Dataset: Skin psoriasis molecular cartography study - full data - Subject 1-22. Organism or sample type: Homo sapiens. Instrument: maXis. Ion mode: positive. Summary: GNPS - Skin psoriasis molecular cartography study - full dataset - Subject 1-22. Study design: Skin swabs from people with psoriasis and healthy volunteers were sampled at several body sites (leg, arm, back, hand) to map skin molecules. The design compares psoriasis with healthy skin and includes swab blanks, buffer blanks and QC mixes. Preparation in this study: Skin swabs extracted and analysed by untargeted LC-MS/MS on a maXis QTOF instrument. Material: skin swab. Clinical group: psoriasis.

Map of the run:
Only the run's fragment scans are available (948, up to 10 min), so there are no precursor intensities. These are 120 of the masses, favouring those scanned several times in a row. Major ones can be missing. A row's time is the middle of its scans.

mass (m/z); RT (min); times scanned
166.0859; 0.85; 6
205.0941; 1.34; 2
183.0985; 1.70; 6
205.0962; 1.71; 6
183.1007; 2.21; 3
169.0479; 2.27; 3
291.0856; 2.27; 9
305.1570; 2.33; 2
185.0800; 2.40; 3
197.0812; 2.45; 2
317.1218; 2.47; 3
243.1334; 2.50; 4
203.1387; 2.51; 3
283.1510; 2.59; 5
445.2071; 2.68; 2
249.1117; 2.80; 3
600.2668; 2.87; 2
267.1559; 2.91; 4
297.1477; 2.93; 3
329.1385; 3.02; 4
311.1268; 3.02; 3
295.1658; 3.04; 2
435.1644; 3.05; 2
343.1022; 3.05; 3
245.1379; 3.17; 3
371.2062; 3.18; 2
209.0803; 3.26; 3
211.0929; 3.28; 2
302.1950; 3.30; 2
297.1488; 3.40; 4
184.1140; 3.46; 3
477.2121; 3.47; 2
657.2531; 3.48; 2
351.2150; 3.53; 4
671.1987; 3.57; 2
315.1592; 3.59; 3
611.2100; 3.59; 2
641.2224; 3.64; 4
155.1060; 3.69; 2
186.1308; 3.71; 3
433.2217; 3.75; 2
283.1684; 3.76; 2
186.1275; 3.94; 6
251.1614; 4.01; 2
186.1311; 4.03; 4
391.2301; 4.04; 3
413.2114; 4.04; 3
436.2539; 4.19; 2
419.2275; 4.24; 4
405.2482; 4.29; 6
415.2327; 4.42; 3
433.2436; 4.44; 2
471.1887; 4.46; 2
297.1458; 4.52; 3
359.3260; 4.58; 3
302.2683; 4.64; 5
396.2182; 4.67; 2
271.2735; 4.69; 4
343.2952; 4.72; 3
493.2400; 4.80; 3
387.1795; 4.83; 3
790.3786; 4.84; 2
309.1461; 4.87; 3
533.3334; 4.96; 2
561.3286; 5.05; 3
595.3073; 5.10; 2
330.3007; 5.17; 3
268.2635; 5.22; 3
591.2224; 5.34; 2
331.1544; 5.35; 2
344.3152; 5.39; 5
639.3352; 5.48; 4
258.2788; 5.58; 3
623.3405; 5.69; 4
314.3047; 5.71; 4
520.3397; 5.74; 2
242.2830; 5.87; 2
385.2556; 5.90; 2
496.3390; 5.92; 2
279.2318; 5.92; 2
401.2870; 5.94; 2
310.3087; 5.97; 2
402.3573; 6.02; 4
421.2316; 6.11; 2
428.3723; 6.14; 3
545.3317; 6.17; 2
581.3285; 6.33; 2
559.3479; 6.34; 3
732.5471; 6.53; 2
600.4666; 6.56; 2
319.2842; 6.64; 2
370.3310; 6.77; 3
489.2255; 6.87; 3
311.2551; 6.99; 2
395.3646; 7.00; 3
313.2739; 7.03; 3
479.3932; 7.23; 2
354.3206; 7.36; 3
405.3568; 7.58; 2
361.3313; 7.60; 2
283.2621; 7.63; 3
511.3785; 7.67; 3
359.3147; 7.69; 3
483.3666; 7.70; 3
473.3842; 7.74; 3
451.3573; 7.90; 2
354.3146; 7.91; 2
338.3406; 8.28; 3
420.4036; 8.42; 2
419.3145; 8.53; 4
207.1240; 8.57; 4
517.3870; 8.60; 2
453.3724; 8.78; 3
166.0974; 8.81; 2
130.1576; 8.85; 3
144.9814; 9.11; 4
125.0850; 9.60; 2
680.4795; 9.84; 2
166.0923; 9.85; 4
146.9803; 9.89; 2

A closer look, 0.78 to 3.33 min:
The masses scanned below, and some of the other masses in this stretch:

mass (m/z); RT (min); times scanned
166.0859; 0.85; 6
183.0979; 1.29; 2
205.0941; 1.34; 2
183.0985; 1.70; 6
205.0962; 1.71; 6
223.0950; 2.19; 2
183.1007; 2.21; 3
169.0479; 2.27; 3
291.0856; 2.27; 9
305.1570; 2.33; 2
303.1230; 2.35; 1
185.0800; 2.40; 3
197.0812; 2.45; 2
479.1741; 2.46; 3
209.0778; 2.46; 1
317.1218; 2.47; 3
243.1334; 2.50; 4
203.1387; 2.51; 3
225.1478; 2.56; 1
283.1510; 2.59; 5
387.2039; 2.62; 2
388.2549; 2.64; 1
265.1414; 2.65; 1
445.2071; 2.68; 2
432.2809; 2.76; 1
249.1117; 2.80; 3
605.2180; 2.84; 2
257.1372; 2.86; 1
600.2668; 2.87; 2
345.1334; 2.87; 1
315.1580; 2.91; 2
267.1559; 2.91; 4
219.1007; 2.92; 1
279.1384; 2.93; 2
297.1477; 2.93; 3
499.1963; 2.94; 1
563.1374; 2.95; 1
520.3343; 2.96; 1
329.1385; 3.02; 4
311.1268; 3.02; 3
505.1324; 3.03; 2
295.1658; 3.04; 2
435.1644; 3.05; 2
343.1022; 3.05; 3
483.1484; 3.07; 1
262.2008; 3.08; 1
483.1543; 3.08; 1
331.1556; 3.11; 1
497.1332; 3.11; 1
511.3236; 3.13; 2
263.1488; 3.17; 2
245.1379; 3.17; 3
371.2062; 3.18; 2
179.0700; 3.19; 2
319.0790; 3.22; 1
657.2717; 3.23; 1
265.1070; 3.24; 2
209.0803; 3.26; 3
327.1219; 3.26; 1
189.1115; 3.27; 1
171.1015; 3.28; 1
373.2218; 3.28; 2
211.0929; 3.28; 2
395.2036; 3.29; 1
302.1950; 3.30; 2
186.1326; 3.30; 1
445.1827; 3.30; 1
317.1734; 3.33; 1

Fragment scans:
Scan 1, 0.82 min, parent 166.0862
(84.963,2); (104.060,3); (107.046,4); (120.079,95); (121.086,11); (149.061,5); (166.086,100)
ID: C9H11NO2, seen as [M+H]+; assigned to Phenylalanine, NC(Cc1ccccc1)C(=O)O. (p = 0.92). Class: Carboxylic acids and derivatives.
Peak assignments:
m/z 166.086 precursor
m/z 149.061 C9H9O2+ (NH3 lost)
m/z 120.079 C8H10N+ phenylalanine immonium
Chance of each structure for C9H11NO2 [M+H]+:
Phenylalanine, NC(Cc1ccccc1)C(=O)O: 92%
other: 8%

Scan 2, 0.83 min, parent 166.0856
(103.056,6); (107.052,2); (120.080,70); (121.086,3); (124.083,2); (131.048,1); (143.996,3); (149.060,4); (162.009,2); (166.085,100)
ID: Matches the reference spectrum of Phenylalanine. Formula C9H11NO2, ion [M+H]+, structure NC(Cc1ccccc1)C(=O)O. (Organic acids and derivatives / Carboxylic acids and derivatives).
Peak assignments:
m/z 166.085 precursor
m/z 149.060 C9H9O2+ (NH3 lost)
m/z 131.048 C9H7O+ (H2O + NH3 lost)
m/z 120.080 C8H10N+ (CH2O2 lost)

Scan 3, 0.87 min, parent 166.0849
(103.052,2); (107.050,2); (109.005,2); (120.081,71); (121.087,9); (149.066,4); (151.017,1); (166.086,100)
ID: C9H11NO2, seen as [M+H]+; assigned to Phenylalanine, NC(Cc1ccccc1)C(=O)O. (p = 0.91). Class: Carboxylic acids and derivatives.
Peak assignments:
m/z 166.086 precursor
m/z 121.087 C8H11N+•
m/z 120.081 C8H10N+ phenylalanine immonium
Chance of each structure for C9H11NO2 [M+H]+:
Phenylalanine, NC(Cc1ccccc1)C(=O)O: 91%
other: 9%

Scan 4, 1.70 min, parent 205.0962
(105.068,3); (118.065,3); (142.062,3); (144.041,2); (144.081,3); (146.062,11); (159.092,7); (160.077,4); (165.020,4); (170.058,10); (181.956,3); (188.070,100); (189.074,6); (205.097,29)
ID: [M+H]+ of Tryptophan (C11H12N2O2); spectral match. NC(Cc1c[nH]c2ccccc12)C(=O)O Could also be O=C(O)CNCc1c[nH]c2ccccc12. Belongs to Organoheterocyclic compounds / Indoles and derivatives.
Peak assignments:
m/z 205.097 precursor
m/z 188.070 C11H10NO2+ (NH3 lost)
m/z 159.092 C10H11N2+ (CH2O2 lost)
m/z 144.081 C10H10N+ (CH3NO2 lost)
m/z 118.065 C8H8N+ (C3H5NO2 lost)

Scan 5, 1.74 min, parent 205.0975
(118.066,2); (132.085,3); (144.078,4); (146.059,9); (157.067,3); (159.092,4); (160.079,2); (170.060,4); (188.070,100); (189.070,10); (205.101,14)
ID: C11H12N2O2, seen as [M+H]+. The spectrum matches Tryptophan, NC(Cc1c[nH]c2ccccc12)C(=O)O (MSI level 2). The spectrum does not separate it from O=C(O)CNCc1c[nH]c2ccccc12. Compound class: Organoheterocyclic compounds > Indoles and derivatives.
Peak assignments:
m/z 188.070 C11H10NO2+ (NH3 lost)
m/z 170.060 C11H8NO+ (H2O + NH3 lost)
m/z 159.092 C10H11N2+ (CH2O2 lost)
m/z 146.059 C9H8NO+ (C2H5NO lost)
m/z 118.066 C8H8N+ (C3H5NO2 lost)

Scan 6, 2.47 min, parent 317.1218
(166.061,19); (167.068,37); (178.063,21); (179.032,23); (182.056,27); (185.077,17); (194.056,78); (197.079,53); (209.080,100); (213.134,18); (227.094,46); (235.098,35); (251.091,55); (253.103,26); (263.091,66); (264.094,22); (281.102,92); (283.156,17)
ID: The ion is C14H21O8+. Possibly formed in the source. (p = 1.00).
Peak assignments:
m/z 281.102 C14H17O6+ (2 H2O lost)
m/z 263.091 C14H15O5+ (3 H2O lost)
m/z 251.091 C13H15O5+
m/z 209.080 C11H13O4+
m/z 197.079 C10H13O4+
m/z 194.056 C10H10O4+•
m/z 182.056 C9H10O4+•
m/z 178.063 C10H10O3+•
m/z 166.061 C9H10O3+•

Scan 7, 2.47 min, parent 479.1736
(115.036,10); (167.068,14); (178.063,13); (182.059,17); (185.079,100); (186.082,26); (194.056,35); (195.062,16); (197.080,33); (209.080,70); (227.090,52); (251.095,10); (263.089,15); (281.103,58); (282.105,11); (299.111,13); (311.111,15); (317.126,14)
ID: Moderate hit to Kelampayoside A, COc1cc(OC2OC(COC3OCC(O)(CO)C3O)C(O)C(O)C2O)cc(OC)c1OC; C20H30O13 as [M+H]+. The formula is firmer than the structure. Ambiguous: 2-[(3,4,5-trihydroxyoxan-2-yl)oxymethyl]-6-(3,4,5-trimethoxyphenoxy)oxane-3,4,5-triol (COc1cc(OC2OC(COC3OCC(O)C(O)C3O)C(O)C(O)C2O)cc(OC)c1OC) fits too. Class: Organic oxygen compounds / Organooxygen compounds.
Peak assignments:
m/z 311.111 C15H19O7+
m/z 299.111 C14H19O7+
m/z 281.103 C14H17O6+
m/z 263.089 C14H15O5+
m/z 227.090 C11H15O5+
m/z 209.080 C11H13O4+
m/z 197.080 C10H13O4+
m/z 194.056 C10H10O4+•
m/z 185.079 C9H13O4+
m/z 178.063 C10H10O3+•

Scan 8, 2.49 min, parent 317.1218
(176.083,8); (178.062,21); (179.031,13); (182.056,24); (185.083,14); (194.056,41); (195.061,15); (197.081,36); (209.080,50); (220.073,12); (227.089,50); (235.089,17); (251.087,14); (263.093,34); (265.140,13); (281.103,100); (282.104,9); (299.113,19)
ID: The ion is C14H21O8+. Possibly formed in the source. (p = 1.00).
Peak assignments:
m/z 299.113 C14H19O7+ (H2O lost)
m/z 281.103 C14H17O6+ (2 H2O lost)
m/z 263.093 C14H15O5+ (3 H2O lost)
m/z 220.073 C12H12O4+•
m/z 209.080 C11H13O4+
m/z 197.081 C10H13O4+
m/z 194.056 C10H10O4+•
m/z 178.062 C10H10O3+•

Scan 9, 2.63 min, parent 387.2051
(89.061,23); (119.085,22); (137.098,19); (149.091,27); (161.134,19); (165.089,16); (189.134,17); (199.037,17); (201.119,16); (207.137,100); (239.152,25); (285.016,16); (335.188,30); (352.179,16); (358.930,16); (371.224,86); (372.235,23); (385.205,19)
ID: Fragments with one fitting formula: 149.091 C5H13N2O3+, 119.085 C9H11+.

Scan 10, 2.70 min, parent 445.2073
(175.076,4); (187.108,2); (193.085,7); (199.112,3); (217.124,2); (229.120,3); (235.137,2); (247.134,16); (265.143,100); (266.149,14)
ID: [M+H]+ of C21H32O10; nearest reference CC(C=CC1(O)C2(C)COC1(C)CC(OC1OC(CO)C(O)C(O)C1O)C2)=CC(=O)O, or a close isomer. (Lipids and lipid-like molecules / Prenol lipids).
Peak assignments:
m/z 265.143 C15H21O4+
m/z 247.134 C15H19O3+
m/z 199.112 C14H15O+
m/z 193.085 C11H13O3+

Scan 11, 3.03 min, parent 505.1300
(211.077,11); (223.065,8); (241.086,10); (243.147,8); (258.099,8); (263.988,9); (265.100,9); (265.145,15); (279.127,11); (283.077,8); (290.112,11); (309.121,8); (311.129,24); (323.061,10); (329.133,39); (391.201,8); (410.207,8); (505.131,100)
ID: Best ion formula, uncertain: C22H26NaO12+. A better scan would help confirm this. (p = 0.76).
Peak assignments:
m/z 505.131 precursor
m/z 329.133 C17H22NaO5+
m/z 323.061 C11H15O11+
m/z 311.129 C19H19O4+
m/z 290.112 C14H19NaO5+•
m/z 283.077 C11H16NaO7+
m/z 265.145 C15H21O4+
m/z 258.099 C17H15NaO+•
m/z 241.086 C15H13O3+
Chance of each structure for C22H26O12 [M+Na]+:
4-Hydroxy-2-methoxyphenol 1-O-(6-O-syringoyl)glucoside, COc1cc(O)ccc1OC1OC(COC(=O)c2cc(OC)c(O)c(OC)c2)C(O)C(O)C1O: 19%
COc1cc(OC2OC(COC(=O)c3cc(OC)c(O)c(OC)c3)C(O)C(O)C2O)ccc1O: 14%
COc1ccc(O)c(OC)c1C(=O)OCC1OC(OCc2cc(O)ccc2O)C(O)C(O)C1O: 3%
other: 64%

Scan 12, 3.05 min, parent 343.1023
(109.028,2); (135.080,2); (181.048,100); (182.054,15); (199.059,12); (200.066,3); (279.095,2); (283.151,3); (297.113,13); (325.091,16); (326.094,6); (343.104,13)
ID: The ion is C15H19O9+. A better scan would help confirm this. (p = 0.95).
Peak assignments:
m/z 343.104 precursor
m/z 325.091 C15H17O8+ (H2O lost)
m/z 199.059 C9H11O5+
m/z 181.048 C9H9O4+
Chance of each structure for C15H20O10 [M+H-H2O]+:
COc1cc(C(=O)OCC2OC(O)C(O)C(O)C2O)cc(OC)c1O: 27%
Benzoic acid + 1O, 2MeO, O-Hex, COc1cc(C(=O)OC2OC(CO)C(O)C(O)C2O)cc(OC)c1O: 6%
other: 67%

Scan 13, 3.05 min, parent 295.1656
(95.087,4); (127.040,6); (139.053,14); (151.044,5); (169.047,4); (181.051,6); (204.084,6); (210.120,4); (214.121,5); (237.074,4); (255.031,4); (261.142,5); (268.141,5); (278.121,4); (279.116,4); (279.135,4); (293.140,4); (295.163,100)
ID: Best ion formula, uncertain: C15H23N2O4+. A better scan would help confirm this.

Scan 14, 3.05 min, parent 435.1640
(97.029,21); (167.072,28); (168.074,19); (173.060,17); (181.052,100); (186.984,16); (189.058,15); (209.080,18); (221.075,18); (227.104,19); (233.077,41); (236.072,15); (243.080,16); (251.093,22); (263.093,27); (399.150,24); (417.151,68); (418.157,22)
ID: Best ion formula, uncertain: C22H27O9+. A better scan would help confirm this. Much of the strong signal is not assigned to this ion.

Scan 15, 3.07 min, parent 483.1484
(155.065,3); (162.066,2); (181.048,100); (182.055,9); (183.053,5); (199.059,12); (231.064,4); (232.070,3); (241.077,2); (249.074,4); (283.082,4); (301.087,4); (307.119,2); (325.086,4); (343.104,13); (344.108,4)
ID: Tentatively 4-Hydroxy-2-methoxyphenol 1-O-(6-O-syringoyl)glucoside, COc1cc(O)ccc1OC1OC(COC(=O)c2cc(OC)c(O)c(OC)c2)C(O)C(O)C1O or a related isomer (C22H26O12, [M+H]+). (p = 0.51). Class: Tannins.
Peak assignments:
m/z 343.104 C15H19O9+
m/z 249.074 C13H13O5+
m/z 199.059 C9H11O5+
m/z 181.048 C9H9O4+
Chance of each structure for C22H26O12 [M+H]+:
4-Hydroxy-2-methoxyphenol 1-O-(6-O-syringoyl)glucoside, COc1cc(O)ccc1OC1OC(COC(=O)c2cc(OC)c(O)c(OC)c2)C(O)C(O)C1O: 20%
COc1cc(OC2OC(COC(=O)c3cc(OC)c(O)c(OC)c3)C(O)C(O)C2O)ccc1O: 11%
other: 69%

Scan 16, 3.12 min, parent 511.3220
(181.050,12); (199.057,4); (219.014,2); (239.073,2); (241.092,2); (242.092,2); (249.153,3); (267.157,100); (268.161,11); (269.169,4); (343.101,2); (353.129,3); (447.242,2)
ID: The ion is C26H48NaO8+. (p = 0.98).
Peak assignments:
m/z 181.050 C9H9O4+

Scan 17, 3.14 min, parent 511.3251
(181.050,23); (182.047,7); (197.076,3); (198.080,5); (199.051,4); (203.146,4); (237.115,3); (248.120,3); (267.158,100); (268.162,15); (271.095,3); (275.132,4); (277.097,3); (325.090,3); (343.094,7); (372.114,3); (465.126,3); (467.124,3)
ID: The ion is C26H48NaO8+. (p = 0.98).
Peak assignments:
m/z 181.050 C9H9O4+

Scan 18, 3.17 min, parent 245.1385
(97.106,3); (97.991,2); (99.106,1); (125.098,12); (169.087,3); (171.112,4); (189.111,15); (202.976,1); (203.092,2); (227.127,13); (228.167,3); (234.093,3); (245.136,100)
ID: Best ion formula, uncertain: C12H21O5+. (p = 0.82).
Peak assignments:
m/z 245.136 precursor
m/z 227.127 C12H19O4+ (H2O lost)
m/z 203.092 C9H15O5+ (C3H6 lost)
m/z 189.111 C9H17O4+ (C3H4O lost)

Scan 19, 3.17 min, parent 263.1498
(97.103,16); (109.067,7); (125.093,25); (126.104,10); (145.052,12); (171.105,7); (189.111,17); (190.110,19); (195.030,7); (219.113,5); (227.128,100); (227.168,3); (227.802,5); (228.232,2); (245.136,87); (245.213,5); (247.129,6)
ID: Best ion formula, uncertain: C12H23O6+. A better scan would help confirm this.

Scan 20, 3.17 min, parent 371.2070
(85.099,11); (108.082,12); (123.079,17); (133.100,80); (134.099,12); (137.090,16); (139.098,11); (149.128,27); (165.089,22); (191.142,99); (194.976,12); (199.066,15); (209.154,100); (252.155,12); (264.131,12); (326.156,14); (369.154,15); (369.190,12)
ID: The ion is C19H31O7+. (p = 0.95).
Peak assignments:
m/z 209.154 C13H21O2+
m/z 191.142 C13H19O+
m/z 165.089 C10H13O2+
m/z 133.100 C10H13+
m/z 123.079 C8H11O+

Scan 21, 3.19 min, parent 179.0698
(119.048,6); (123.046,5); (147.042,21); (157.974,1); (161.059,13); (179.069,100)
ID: The ion is C10H11O3+. A better scan would help confirm this.

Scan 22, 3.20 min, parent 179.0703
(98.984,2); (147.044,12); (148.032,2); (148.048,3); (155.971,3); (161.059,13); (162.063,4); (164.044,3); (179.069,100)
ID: C10H11O3+; most likely C10H10O3 as [M+H]+. No structure assigned. (p = 0.98).
Peak assignments:
m/z 179.069 precursor
m/z 161.059 C10H9O2+ (H2O lost)
m/z 147.044 C9H7O2+ (CH4O lost)

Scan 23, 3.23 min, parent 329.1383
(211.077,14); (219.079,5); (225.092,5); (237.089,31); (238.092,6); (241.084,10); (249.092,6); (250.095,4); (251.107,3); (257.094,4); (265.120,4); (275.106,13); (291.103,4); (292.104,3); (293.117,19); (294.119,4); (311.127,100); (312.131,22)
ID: C19H21O5+; most likely C19H20O5 as [M+H]+. No structure assigned. (p = 0.94).
Peak assignments:
m/z 311.127 C19H19O4+ (H2O lost)
m/z 293.117 C19H17O3+ (2 H2O lost)
m/z 275.106 C19H15O2+ (3 H2O lost)
m/z 249.092 C17H13O2+
m/z 241.084 C15H13O3+ (C4H8O2 lost)
m/z 237.089 C16H13O2+ (C3H8O3 lost)
m/z 225.092 C15H13O2+
m/z 219.079 C16H11O+

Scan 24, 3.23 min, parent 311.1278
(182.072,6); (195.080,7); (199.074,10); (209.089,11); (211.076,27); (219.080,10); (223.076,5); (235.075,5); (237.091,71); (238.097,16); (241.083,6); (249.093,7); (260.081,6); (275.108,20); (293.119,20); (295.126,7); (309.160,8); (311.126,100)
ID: Appears at about the same time as scan 23, and together they fit one molecule, C19H20O5, as [M+H]+ there and [M+H-H2O]+ here. So this ion is probably C19H19O4+.
Peak assignments:
m/z 311.126 precursor
m/z 275.108 C19H15O2+ (2 H2O lost)
m/z 237.091 C16H13O2+ (C3H6O2 lost)
m/z 235.075 C16H11O2+ (C3H8O2 lost)
m/z 223.076 C15H11O2+ (C4H8O2 lost)
m/z 219.080 C16H11O+ (C3H8O3 lost)
m/z 211.076 C14H11O2+
m/z 199.074 C13H11O2+
m/z 195.080 C14H11O+

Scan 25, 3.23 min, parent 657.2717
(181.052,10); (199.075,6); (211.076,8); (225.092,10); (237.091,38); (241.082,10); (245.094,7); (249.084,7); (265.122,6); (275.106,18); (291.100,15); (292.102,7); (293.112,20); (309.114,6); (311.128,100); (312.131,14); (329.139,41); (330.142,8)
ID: The ion is C38H41O10+. (p = 0.92).
Peak assignments:
m/z 329.139 C19H21O5+
m/z 311.128 C19H19O4+
m/z 309.114 C19H17O4+
m/z 291.100 C19H15O3+
m/z 275.106 C19H15O2+
m/z 265.122 C18H17O2+
m/z 245.094 C18H13O+
m/z 237.091 C16H13O2+
m/z 225.092 C15H13O2+
m/z 211.076 C14H11O2+
m/z 199.075 C13H11O2+

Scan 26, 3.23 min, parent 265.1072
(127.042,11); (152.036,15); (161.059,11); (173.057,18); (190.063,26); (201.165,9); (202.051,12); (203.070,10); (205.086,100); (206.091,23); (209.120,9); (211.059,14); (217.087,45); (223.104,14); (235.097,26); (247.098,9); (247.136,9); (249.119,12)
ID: The ion is C14H17O5+. A better scan would help confirm this. (p = 0.94).
Peak assignments:
m/z 235.097 C13H15O4+ (CH2O lost)
m/z 211.059 C10H11O5+ (C4H6 lost)
m/z 205.086 C12H13O3+ (C2H4O2 lost)
m/z 203.070 C12H11O3+ (C2H6O2 lost)
m/z 190.063 C11H10O3+•
m/z 161.059 C10H9O2+

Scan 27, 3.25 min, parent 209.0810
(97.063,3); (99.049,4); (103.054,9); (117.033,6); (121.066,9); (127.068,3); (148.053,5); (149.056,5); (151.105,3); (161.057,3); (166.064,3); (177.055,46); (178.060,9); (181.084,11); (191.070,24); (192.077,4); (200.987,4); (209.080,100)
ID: C11H13O4+; most likely C11H12O4 as [M+H]+. No structure assigned. (p = 0.92).
Peak assignments:
m/z 209.080 precursor
m/z 191.070 C11H11O3+ (H2O lost)
m/z 177.055 C10H9O3+ (CH4O lost)
m/z 121.066 C8H9O+ (C3H4O3 lost)
m/z 117.033 C8H5O+ (C3H8O3 lost)
m/z 103.054 C8H7+
Chance of each structure for C11H12O4 [M+H]+:
Sinapaldehyde, COc1cc(C=CC=O)cc(OC)c1O: 33%
Methyl ferulate, COC(=O)C=Cc1ccc(O)c(OC)c1: 4%
other: 63%

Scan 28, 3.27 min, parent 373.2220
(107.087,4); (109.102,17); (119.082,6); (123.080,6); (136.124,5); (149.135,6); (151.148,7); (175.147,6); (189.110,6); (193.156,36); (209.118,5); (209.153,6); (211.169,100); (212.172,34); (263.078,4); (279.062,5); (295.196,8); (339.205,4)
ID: C19H33O7+; most likely C19H32O7 as [M+H]+. No structure assigned. A better scan would help confirm this. (p = 0.85).
Peak assignments:
m/z 211.169 C13H23O2+
m/z 209.153 C13H21O2+
m/z 209.118 C12H17O3+
m/z 189.110 C9H17O4+
m/z 175.147 C13H19+
m/z 151.148 C11H19+
m/z 123.080 C8H11O+
m/z 109.102 C8H13+

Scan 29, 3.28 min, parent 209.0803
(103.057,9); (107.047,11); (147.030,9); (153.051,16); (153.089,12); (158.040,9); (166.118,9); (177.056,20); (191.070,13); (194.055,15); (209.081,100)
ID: C11H13O4+; most likely C11H12O4 as [M+H]+. No structure assigned.

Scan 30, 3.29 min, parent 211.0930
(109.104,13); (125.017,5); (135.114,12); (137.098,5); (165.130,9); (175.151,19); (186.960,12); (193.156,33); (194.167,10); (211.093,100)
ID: Best ion formula, uncertain: C9H16NaO4+. A better scan would help confirm this.

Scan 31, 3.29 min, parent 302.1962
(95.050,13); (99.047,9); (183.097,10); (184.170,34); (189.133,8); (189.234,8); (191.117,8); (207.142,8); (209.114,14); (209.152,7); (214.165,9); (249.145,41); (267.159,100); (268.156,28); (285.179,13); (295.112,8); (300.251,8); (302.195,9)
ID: The ion is C15H28NO5+. (p = 0.94).
Peak assignments:
m/z 302.195 precursor
m/z 267.159 C15H23O4+ (H2O + NH3 lost)
m/z 209.152 C13H21O2+ (C2H7NO3 lost)
m/z 184.170 C11H22NO+
m/z 95.050 C6H7O+

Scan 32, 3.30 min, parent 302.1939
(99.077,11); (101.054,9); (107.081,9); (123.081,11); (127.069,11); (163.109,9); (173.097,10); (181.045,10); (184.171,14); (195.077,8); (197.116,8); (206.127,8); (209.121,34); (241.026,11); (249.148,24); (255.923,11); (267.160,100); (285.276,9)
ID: Best ion formula, uncertain: C15H28NO5+. (p = 0.68).
Peak assignments:
m/z 267.160 C15H23O4+ (H2O + NH3 lost)
m/z 249.148 C15H21O3+ (2 H2O + NH3 lost)
m/z 197.116 C11H17O3+
m/z 123.081 C8H11O+

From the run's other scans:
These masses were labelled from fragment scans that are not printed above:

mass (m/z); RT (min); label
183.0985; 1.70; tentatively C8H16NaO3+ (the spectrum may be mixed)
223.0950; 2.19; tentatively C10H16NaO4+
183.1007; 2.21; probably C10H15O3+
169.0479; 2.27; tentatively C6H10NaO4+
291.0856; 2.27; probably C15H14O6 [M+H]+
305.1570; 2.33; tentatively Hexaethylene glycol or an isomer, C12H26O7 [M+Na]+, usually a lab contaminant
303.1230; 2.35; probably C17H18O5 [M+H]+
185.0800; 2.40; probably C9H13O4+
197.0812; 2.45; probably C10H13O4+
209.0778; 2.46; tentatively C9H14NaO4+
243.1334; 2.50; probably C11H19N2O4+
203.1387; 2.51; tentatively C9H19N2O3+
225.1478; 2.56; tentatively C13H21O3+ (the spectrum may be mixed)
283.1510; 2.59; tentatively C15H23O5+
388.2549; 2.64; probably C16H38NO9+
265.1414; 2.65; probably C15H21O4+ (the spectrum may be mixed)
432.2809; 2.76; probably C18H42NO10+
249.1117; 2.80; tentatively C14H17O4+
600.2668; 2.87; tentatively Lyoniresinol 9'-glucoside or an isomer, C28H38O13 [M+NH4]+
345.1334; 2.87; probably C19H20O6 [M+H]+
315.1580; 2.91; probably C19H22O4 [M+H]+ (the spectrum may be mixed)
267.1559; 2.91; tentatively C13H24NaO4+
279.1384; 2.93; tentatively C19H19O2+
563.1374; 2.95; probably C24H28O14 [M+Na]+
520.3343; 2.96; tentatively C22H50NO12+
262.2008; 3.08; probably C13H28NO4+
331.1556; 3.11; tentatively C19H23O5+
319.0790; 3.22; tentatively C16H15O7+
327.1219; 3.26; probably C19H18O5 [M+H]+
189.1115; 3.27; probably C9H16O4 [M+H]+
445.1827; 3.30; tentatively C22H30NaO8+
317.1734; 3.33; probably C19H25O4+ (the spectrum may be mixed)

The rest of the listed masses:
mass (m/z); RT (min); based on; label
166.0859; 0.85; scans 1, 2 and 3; Phenylalanine, C9H11NO2 [M+H]+
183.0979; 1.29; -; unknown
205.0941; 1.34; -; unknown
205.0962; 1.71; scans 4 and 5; putatively Tryptophan or an isomer, C11H12N2O2 [M+H]+
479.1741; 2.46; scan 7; tentatively Kelampayoside A or an isomer, C20H30O13 [M+H]+
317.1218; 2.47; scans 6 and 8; C14H21O8+
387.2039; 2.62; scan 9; unknown
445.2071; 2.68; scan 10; tentatively CC(C=CC1(O)C2(C)COC1(C)CC(OC1OC(CO)C(O)C(O)C1O)C2)=CC(=O)O or an isomer, C21H32O10 [M+H]+
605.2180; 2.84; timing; probably [M+Na]+ of the molecule that gives 600.2668 (tentatively Lyoniresinol 9'-glucoside or an isomer)
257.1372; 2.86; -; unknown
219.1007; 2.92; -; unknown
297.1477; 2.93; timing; probably [M+H-H2O]+ of the molecule that gives 315.1580 (C19H22O4)
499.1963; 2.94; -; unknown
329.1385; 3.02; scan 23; probably C19H20O5 [M+H]+
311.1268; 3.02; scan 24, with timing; probably [M+H-H2O]+ of the molecule that gives 329.1385 (C19H20O5)
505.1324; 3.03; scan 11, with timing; probably [M+Na]+ of the molecule that gives 483.1484 (C22H26O12)
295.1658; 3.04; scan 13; tentatively C15H23N2O4+
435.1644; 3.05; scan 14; tentatively C22H27O9+ (the spectrum may be mixed)
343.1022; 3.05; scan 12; probably C15H19O9+
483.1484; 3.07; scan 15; tentatively 4-Hydroxy-2-methoxyphenol 1-O-(6-O-syringoyl)glucoside or an isomer, C22H26O12 [M+H]+
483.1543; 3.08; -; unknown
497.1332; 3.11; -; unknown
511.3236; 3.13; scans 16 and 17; C26H48NaO8+
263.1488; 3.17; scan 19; tentatively C12H23O6+
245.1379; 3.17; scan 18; tentatively C12H21O5+
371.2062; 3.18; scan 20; C19H31O7+
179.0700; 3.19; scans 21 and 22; probably C10H10O3 [M+H]+
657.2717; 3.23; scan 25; C38H41O10+
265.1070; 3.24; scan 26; probably C14H17O5+
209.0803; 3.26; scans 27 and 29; probably C11H12O4 [M+H]+
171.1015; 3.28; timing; probably [M+H-H2O]+ of the molecule that gives 189.1115 (C9H16O4)
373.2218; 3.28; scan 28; probably C19H32O7 [M+H]+
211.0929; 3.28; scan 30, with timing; probably [M+Na]+ of the molecule that gives 189.1115 (C9H16O4)
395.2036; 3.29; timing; probably [M+Na]+ of the molecule that gives 373.2218 (C19H32O7)
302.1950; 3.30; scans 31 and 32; C15H28NO5+
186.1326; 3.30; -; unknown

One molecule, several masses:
- At 2.87 min, 2 masses probably come from one molecule, tentatively Lyoniresinol 9'-glucoside or an isomer (C28H38O13): 600.2668 [M+NH4]+ and 605.2180 [M+Na]+.
- At 2.91 min, 2 masses probably come from one molecule, C19H22O4: 315.1580 [M+H]+ and 297.1477 [M+H-H2O]+.
- At 3.02 min, 2 masses probably come from one molecule, C19H20O5: 329.1385 [M+H]+ and 311.1268 [M+H-H2O]+.
- At 3.07 min, 2 masses probably come from one molecule, tentatively 4-Hydroxy-2-methoxyphenol 1-O-(6-O-syringoyl)glucoside or an isomer (C22H26O12): 483.1484 [M+H]+ and 505.1324 [M+Na]+.
- At 3.27 min, 3 masses probably come from one molecule, C9H16O4: 189.1115 [M+H]+, 211.0929 [M+Na]+ and 171.1015 [M+H-H2O]+.
- At 3.28 min, 2 masses probably come from one molecule, C19H32O7: 373.2218 [M+H]+ and 395.2036 [M+Na]+.